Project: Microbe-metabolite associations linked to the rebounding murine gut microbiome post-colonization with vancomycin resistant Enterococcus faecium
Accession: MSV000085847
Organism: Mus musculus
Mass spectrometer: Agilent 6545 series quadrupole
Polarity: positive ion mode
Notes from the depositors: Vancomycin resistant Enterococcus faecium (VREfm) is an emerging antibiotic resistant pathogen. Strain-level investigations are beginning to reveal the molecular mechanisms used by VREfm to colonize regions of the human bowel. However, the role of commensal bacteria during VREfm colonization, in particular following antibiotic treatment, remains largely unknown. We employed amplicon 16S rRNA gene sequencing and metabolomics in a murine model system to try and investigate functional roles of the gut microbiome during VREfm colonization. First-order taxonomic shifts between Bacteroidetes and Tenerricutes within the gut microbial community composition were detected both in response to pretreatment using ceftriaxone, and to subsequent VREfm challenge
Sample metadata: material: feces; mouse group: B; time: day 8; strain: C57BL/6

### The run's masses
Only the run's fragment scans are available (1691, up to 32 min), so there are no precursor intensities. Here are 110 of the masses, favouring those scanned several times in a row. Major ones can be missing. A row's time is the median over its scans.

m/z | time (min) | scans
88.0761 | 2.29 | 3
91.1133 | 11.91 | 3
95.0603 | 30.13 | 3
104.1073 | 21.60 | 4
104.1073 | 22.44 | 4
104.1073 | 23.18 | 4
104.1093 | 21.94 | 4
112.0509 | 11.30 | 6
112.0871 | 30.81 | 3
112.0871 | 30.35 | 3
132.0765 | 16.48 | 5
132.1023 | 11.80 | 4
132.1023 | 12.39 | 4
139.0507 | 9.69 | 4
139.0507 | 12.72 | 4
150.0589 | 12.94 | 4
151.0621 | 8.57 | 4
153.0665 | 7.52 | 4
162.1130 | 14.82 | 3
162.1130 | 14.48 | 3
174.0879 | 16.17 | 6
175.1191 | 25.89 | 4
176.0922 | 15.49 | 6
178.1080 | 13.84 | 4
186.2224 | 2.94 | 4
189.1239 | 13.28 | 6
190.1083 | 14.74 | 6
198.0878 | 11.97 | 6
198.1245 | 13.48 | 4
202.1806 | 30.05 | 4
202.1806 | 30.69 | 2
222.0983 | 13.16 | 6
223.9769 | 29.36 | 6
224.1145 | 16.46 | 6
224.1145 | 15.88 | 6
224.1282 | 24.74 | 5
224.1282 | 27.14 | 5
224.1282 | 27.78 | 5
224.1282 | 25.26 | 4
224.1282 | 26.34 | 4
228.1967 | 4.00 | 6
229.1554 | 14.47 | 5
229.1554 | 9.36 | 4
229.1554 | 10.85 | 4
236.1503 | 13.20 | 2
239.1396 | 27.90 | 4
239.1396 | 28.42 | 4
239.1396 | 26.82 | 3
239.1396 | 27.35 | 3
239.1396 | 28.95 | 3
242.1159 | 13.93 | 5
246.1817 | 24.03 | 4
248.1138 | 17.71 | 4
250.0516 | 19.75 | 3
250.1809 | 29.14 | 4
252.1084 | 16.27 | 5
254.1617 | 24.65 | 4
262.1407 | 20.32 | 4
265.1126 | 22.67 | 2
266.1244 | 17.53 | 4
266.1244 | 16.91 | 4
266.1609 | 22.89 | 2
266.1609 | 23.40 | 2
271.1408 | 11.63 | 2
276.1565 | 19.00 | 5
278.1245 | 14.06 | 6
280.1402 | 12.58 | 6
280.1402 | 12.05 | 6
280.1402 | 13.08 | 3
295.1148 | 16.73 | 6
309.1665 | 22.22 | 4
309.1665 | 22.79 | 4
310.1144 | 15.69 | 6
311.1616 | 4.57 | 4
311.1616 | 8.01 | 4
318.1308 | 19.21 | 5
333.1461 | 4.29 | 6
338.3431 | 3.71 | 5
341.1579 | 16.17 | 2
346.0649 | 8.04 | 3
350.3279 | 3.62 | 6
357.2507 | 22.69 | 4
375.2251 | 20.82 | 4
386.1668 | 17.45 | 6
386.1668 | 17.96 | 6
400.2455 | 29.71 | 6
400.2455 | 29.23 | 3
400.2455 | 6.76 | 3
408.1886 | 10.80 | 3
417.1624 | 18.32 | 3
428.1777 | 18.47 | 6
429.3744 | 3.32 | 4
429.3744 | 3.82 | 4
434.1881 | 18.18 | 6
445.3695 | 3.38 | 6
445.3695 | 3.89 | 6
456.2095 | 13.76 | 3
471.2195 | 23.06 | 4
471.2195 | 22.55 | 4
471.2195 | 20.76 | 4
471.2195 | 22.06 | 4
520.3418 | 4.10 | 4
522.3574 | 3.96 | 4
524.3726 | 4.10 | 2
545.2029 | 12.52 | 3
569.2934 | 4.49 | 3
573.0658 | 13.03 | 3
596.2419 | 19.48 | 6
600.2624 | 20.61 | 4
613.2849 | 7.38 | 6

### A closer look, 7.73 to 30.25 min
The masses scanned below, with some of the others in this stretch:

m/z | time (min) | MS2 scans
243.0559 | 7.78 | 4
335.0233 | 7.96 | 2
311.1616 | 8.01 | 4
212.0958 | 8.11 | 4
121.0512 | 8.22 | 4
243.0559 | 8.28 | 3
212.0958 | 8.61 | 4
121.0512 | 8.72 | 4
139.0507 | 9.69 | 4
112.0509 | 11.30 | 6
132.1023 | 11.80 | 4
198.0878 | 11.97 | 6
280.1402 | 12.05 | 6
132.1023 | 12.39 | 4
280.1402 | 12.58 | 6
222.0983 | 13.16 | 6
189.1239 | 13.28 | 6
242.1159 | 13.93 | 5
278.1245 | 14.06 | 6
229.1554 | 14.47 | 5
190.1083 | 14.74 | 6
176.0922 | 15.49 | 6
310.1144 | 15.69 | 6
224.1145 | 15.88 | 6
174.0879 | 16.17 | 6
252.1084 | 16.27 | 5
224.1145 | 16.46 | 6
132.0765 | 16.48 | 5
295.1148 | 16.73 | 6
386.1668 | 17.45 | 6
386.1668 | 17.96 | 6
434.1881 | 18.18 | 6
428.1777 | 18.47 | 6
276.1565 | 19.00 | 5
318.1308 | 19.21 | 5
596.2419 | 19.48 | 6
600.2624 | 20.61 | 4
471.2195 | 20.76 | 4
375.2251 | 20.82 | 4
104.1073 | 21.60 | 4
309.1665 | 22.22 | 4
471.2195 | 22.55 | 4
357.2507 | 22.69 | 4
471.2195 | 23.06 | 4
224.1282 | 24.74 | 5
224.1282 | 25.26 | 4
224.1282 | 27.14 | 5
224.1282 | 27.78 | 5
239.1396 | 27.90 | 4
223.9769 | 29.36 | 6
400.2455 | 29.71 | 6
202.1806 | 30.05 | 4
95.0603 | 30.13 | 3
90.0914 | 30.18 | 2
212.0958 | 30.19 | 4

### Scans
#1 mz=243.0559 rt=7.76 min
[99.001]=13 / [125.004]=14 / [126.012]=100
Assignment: [M+H]+ of C8H10N4O3S, probably CON=C(C(=O)NCC=O)c1csc(N)n1. (p = 0.72). Likely class: Azoles.
Possible structures for C8H10N4O3S [M+H]+ (probability):
CON=C(C(=O)NCC=O)c1csc(N)n1 72%
other 28%

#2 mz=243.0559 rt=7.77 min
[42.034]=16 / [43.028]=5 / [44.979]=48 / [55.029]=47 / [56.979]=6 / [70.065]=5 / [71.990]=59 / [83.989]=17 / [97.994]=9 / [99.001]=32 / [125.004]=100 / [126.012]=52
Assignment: Assigned product ions: 126.012 C4H4N3S+, 71.990 C2H2NS+, 44.979 CHS+. Tentatively CON=C(C(=O)NCC=O)c1csc(N)n1 (C8H10N4O3S, [M+H]+). (p = 0.68). Likely class: Azoles.
Possible structures for C8H10N4O3S [M+H]+ (probability):
CON=C(C(=O)NCC=O)c1csc(N)n1 68%
other 32%

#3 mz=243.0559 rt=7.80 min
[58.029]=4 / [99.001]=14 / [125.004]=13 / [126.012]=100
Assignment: Assigned ions: 126.012 C4H4N3S+, 99.001 C3H3N2S+, 58.029 C2H4NO+. [M+H]+ of C8H10N4O3S, probably CON=C(C(=O)NCC=O)c1csc(N)n1. (p = 0.72). Likely class: Azoles.
Possible structures for C8H10N4O3S [M+H]+ (probability):
CON=C(C(=O)NCC=O)c1csc(N)n1 72%
other 28%

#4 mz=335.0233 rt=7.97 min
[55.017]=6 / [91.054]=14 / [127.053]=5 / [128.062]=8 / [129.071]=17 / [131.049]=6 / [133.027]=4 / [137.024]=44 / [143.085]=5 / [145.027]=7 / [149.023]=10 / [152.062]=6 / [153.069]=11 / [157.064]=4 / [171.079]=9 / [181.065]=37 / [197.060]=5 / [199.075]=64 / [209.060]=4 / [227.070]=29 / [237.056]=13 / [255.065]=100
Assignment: Mass differences fit SO3 to 255.065. Tentatively [3-(4-hydroxyphenyl)-4-oxochromen-7-yl] hydrogen sulfate, O=c1c(-c2ccc(O)cc2)coc2cc(OS(=O)(=O)O)ccc12 or a related isomer (C15H10O7S, [M+H]+). (p = 0.50).
Possible structures for C15H10O7S [M+H]+ (probability):
[3-(4-hydroxyphenyl)-4-oxochromen-7-yl] hydrogen sulfate, O=c1c(-c2ccc(O)cc2)coc2cc(OS(=O)(=O)O)ccc12 15%
other 85%

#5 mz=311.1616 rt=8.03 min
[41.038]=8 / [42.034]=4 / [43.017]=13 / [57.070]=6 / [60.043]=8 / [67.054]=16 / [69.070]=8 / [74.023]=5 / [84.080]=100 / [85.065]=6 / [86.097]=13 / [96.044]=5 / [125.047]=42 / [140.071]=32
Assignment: Assigned product ions: 140.071 C7H10NO2+, 84.080 C5H10N+, 67.054 C5H7+, 43.017 C2H3O+. Likely formula C15H22N2O5 ([M+H]+, ion C15H23N2O5+). (p = 0.90). Likely class: Carboxylic acids and derivatives.
Possible structures for C15H22N2O5 [M+H]+ (probability):
COc1c(C)n(CCCCC(NC(C)=O)C(=O)O)ccc1=O (in silico) 10%
COc1cn(CCCCC(NC(C)=O)C(=O)O)c(C)cc1=O (in silico) 3%
other 87%

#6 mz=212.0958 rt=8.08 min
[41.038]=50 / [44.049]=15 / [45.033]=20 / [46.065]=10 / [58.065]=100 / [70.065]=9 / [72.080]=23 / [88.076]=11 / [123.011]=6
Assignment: Peaks explained: 58.065 C3H8N+, 41.038 C3H5+. [M]+ of C7H18NO4S, probably C[N+](C)(CCO)CCCS(=O)(=O)[O-]. (p = 0.81). Likely class: Organic sulfonic acids and derivatives.
Possible structures for C7H17NO4S [M]+ (probability):
C[N+](C)(CCO)CCCS(=O)(=O)[O-] 81%
other 19%

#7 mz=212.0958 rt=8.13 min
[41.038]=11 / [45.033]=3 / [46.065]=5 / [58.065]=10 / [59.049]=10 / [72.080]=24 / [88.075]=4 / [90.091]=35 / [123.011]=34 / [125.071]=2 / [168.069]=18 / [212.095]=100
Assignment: Assigned ions: 123.011 C3H7O3S+, 90.091 C4H12NO+. Ion formula C7H18NO4S+; adduct and structure open. (p = 1.00) Likely class: Organic sulfonic acids and derivatives.

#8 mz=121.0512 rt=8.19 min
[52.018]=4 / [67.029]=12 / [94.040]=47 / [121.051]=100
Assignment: Mass differences fit HCN to 94.040. Fragments: 94.040 C4H4N3+, 67.029 C3H3N2+, 52.018 C3H2N+. [M+H]+ of C5H4N4, probably Purine, c1ncc2nc[nH]c2n1. (p = 0.86).
Possible structures for C5H4N4 [M+H]+ (probability):
Purine, c1ncc2nc[nH]c2n1 86%
other 14%

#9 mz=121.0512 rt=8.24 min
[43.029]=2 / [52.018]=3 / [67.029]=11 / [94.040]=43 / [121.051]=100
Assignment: Mass differences fit HCN to 94.040. Assigned product ions: 94.040 C4H4N3+, 67.029 C3H3N2+. [M+H]+ of C5H4N4, probably Purine, c1ncc2nc[nH]c2n1. (p = 0.86).
Possible structures for C5H4N4 [M+H]+ (probability):
Purine, c1ncc2nc[nH]c2n1 86%
other 14%

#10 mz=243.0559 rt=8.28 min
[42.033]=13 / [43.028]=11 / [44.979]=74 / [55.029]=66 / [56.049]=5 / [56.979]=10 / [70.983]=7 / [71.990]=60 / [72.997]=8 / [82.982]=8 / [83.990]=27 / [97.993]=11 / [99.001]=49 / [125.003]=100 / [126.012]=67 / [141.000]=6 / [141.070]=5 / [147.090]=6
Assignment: Tentatively CON=C(C(=O)NCC=O)c1csc(N)n1 (C8H10N4O3S, [M+H]+). (p = 0.67). Likely class: Azoles.
Possible structures for C8H10N4O3S [M+H]+ (probability):
CON=C(C(=O)NCC=O)c1csc(N)n1 67%
other 33%

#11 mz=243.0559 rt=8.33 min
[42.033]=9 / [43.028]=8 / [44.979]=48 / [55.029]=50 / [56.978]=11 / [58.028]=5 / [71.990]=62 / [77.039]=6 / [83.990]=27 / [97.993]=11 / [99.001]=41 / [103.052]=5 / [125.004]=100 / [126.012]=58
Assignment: Assigned ions: 126.012 C4H4N3S+, 71.990 C2H2NS+. Tentatively CON=C(C(=O)NCC=O)c1csc(N)n1 (C8H10N4O3S, [M+H]+). (p = 0.68). Likely class: Azoles.
Possible structures for C8H10N4O3S [M+H]+ (probability):
CON=C(C(=O)NCC=O)c1csc(N)n1 68%
other 32%

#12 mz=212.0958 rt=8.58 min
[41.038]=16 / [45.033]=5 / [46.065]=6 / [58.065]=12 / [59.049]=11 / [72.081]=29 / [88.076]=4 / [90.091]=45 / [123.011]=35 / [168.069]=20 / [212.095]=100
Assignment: Assigned ions: 168.069 C5H14NO3S+, 123.011 C3H7O3S+, 90.091 C4H12NO+, 72.081 C4H10N+, 58.065 C3H8N+, 41.038 C3H5+. Ion formula C7H18NO4S+; adduct and structure open. (p = 1.00) Likely class: Organic sulfonic acids and derivatives.

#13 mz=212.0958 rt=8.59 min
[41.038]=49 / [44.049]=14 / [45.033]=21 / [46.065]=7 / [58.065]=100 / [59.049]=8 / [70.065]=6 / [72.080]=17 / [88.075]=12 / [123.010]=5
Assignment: Assigned ions: 58.065 C3H8N+, 45.033 C2H5O+, 41.038 C3H5+. [M]+ of C7H18NO4S, probably C[N+](C)(CCO)CCCS(=O)(=O)[O-]. (p = 0.81). Likely class: Organic sulfonic acids and derivatives.
Possible structures for C7H17NO4S [M]+ (probability):
C[N+](C)(CCO)CCCS(=O)(=O)[O-] 81%
other 19%

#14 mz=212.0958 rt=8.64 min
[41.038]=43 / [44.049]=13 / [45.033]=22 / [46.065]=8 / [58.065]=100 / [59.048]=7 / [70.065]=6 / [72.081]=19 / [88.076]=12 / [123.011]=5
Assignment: Assigned ions: 72.081 C4H10N+, 58.065 C3H8N+, 45.033 C2H5O+, 41.038 C3H5+. [M]+ of C7H18NO4S, probably C[N+](C)(CCO)CCCS(=O)(=O)[O-]. (p = 0.81). Likely class: Organic sulfonic acids and derivatives.
Possible structures for C7H17NO4S [M]+ (probability):
C[N+](C)(CCO)CCCS(=O)(=O)[O-] 81%
other 19%

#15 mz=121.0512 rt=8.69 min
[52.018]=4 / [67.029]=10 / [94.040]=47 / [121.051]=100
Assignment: Mass differences fit HCN to 94.040. Peaks explained: 94.040 C4H4N3+, 67.029 C3H3N2+, 52.018 C3H2N+. [M+H]+ of C5H4N4, probably Purine, c1ncc2nc[nH]c2n1. (p = 0.86).
Possible structures for C5H4N4 [M+H]+ (probability):
Purine, c1ncc2nc[nH]c2n1 86%
other 14%

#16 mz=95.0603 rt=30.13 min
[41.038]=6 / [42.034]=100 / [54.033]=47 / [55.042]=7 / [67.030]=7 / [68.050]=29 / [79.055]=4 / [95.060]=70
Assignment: Fragments: 68.050 C4H6N+, 67.030 C3H3N2+, 54.033 C3H4N+, 42.034 C2H4N+. Ion formula C5H7N2+; adduct and structure open. (p = 1.00)

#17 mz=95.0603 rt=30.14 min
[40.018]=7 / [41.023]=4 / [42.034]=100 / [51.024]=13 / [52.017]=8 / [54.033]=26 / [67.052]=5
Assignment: Assigned product ions: 54.033 C3H4N+, 42.034 C2H4N+. Likely formula C5H6N2 ([M+H]+, ion C5H7N2+). (p = 0.98).
Possible structures for C5H6N2 [M+H]+ (probability):
2-methylpyrazine, Cc1cnccn1 18%
Glutaronitrile, N#CCCCC#N 8%
2-methylpyrimidine, Cc1ncccn1 5%
other 69%

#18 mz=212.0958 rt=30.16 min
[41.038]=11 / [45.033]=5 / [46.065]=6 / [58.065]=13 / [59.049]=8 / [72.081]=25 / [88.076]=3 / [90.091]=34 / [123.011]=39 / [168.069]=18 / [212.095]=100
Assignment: Fragments: 168.069 C5H14NO3S+, 123.011 C3H7O3S+, 90.091 C4H12NO+, 72.081 C4H10N+, 58.065 C3H8N+, 41.038 C3H5+. Ion formula C7H18NO4S+; adduct and structure open. (p = 1.00)

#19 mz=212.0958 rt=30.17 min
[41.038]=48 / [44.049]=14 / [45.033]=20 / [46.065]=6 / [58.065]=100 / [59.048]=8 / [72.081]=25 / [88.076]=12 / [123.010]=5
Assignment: Ion formula C7H18NO4S+; adduct and structure open. (p = 0.98) Likely class: Organic sulfonic acids and derivatives.

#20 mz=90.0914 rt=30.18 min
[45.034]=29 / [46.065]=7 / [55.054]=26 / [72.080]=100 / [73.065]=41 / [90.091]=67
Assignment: Fragments: 73.065 C4H9O+, 72.080 C4H10N+, 55.054 C4H7+, 45.034 C2H5O+. Ion formula C4H12NO+; adduct and structure open. (p = 1.00) Likely class: Organonitrogen compounds. Possibly formed in the source.

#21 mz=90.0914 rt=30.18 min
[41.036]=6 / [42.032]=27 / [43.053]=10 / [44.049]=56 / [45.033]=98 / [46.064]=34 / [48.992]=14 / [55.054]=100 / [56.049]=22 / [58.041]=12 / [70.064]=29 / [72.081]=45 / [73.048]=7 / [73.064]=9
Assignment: Peaks explained: 55.054 C4H7+, 45.033 C2H5O+. Ion formula C4H12NO+; adduct and structure open. Possibly formed in the source. (p = 1.00)

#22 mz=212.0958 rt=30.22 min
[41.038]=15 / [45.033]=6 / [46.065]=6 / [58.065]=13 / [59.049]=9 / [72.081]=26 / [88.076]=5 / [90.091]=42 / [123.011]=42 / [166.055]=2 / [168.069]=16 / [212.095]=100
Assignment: Peaks explained: 168.069 C5H14NO3S+, 123.011 C3H7O3S+, 90.091 C4H12NO+, 72.081 C4H10N+. Ion formula C7H18NO4S+; adduct and structure open. (p = 1.00) Likely class: Organic sulfonic acids and derivatives.

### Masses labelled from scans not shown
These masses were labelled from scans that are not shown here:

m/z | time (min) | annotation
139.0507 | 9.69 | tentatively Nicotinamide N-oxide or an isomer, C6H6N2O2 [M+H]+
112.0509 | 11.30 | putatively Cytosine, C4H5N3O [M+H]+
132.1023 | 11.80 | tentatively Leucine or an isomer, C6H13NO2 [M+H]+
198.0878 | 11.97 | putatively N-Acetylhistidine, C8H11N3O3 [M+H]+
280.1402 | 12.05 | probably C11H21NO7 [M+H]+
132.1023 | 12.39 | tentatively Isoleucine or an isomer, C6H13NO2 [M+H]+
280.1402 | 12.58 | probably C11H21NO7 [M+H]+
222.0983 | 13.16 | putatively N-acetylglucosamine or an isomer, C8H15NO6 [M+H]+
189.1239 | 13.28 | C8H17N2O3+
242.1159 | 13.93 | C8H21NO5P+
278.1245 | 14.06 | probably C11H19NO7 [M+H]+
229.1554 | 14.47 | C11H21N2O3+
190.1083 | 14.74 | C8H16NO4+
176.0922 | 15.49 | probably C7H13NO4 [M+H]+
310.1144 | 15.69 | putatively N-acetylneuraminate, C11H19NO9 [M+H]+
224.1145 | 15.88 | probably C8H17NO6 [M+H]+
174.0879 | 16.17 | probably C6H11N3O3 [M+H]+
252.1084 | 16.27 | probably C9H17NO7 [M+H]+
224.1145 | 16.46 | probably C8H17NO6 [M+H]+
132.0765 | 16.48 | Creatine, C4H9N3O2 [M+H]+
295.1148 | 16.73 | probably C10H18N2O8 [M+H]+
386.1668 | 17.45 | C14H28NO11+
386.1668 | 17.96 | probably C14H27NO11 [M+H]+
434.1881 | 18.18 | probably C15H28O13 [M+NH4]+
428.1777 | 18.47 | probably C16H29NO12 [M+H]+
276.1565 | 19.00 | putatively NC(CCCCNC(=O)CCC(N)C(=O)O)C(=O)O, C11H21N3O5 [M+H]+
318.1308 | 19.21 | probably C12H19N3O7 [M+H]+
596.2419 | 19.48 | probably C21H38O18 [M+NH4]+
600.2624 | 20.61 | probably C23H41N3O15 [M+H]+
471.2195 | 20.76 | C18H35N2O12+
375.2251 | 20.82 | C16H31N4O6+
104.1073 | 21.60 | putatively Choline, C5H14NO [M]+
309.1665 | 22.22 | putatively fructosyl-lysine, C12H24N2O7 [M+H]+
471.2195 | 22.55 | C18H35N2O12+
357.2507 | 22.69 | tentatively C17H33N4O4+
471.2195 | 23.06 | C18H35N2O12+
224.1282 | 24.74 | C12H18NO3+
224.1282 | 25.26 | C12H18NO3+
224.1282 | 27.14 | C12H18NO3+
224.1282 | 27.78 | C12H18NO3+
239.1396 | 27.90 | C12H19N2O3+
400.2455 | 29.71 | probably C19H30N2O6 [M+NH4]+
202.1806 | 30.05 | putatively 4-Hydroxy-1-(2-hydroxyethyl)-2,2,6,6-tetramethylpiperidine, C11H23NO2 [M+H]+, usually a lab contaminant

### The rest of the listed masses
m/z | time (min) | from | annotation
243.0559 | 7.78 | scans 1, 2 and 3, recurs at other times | likely CON=C(C(=O)NCC=O)c1csc(N)n1, C8H10N4O3S [M+H]+ (perhaps background, or a peak's tail)
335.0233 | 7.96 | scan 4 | tentatively [3-(4-hydroxyphenyl)-4-oxochromen-7-yl] hydrogen sulfate or an isomer, C15H10O7S [M+H]+
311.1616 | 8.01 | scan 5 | probably C15H22N2O5 [M+H]+
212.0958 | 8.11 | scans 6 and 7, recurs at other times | likely C[N+](C)(CCO)CCCS(=O)(=O)[O-], C7H18NO4S [M]+, usually a lab contaminant (perhaps background, or a peak's tail)
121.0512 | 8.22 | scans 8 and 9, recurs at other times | likely Purine, C5H4N4 [M+H]+ (perhaps background, or a peak's tail)
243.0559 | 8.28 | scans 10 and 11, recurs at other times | tentatively CON=C(C(=O)NCC=O)c1csc(N)n1, C8H10N4O3S [M+H]+ (perhaps background, or a peak's tail)
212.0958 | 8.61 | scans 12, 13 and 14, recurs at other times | likely C[N+](C)(CCO)CCCS(=O)(=O)[O-], C7H18NO4S [M]+, usually a lab contaminant (perhaps background, or a peak's tail)
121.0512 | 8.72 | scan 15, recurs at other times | likely Purine, C5H4N4 [M+H]+ (perhaps background, or a peak's tail)
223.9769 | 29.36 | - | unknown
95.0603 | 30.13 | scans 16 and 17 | probably C5H6N2 [M+H]+
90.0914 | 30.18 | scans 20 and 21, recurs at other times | C4H12NO+ (perhaps background, or a peak's tail)
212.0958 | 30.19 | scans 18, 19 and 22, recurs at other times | C7H18NO4S+ (perhaps background, or a peak's tail)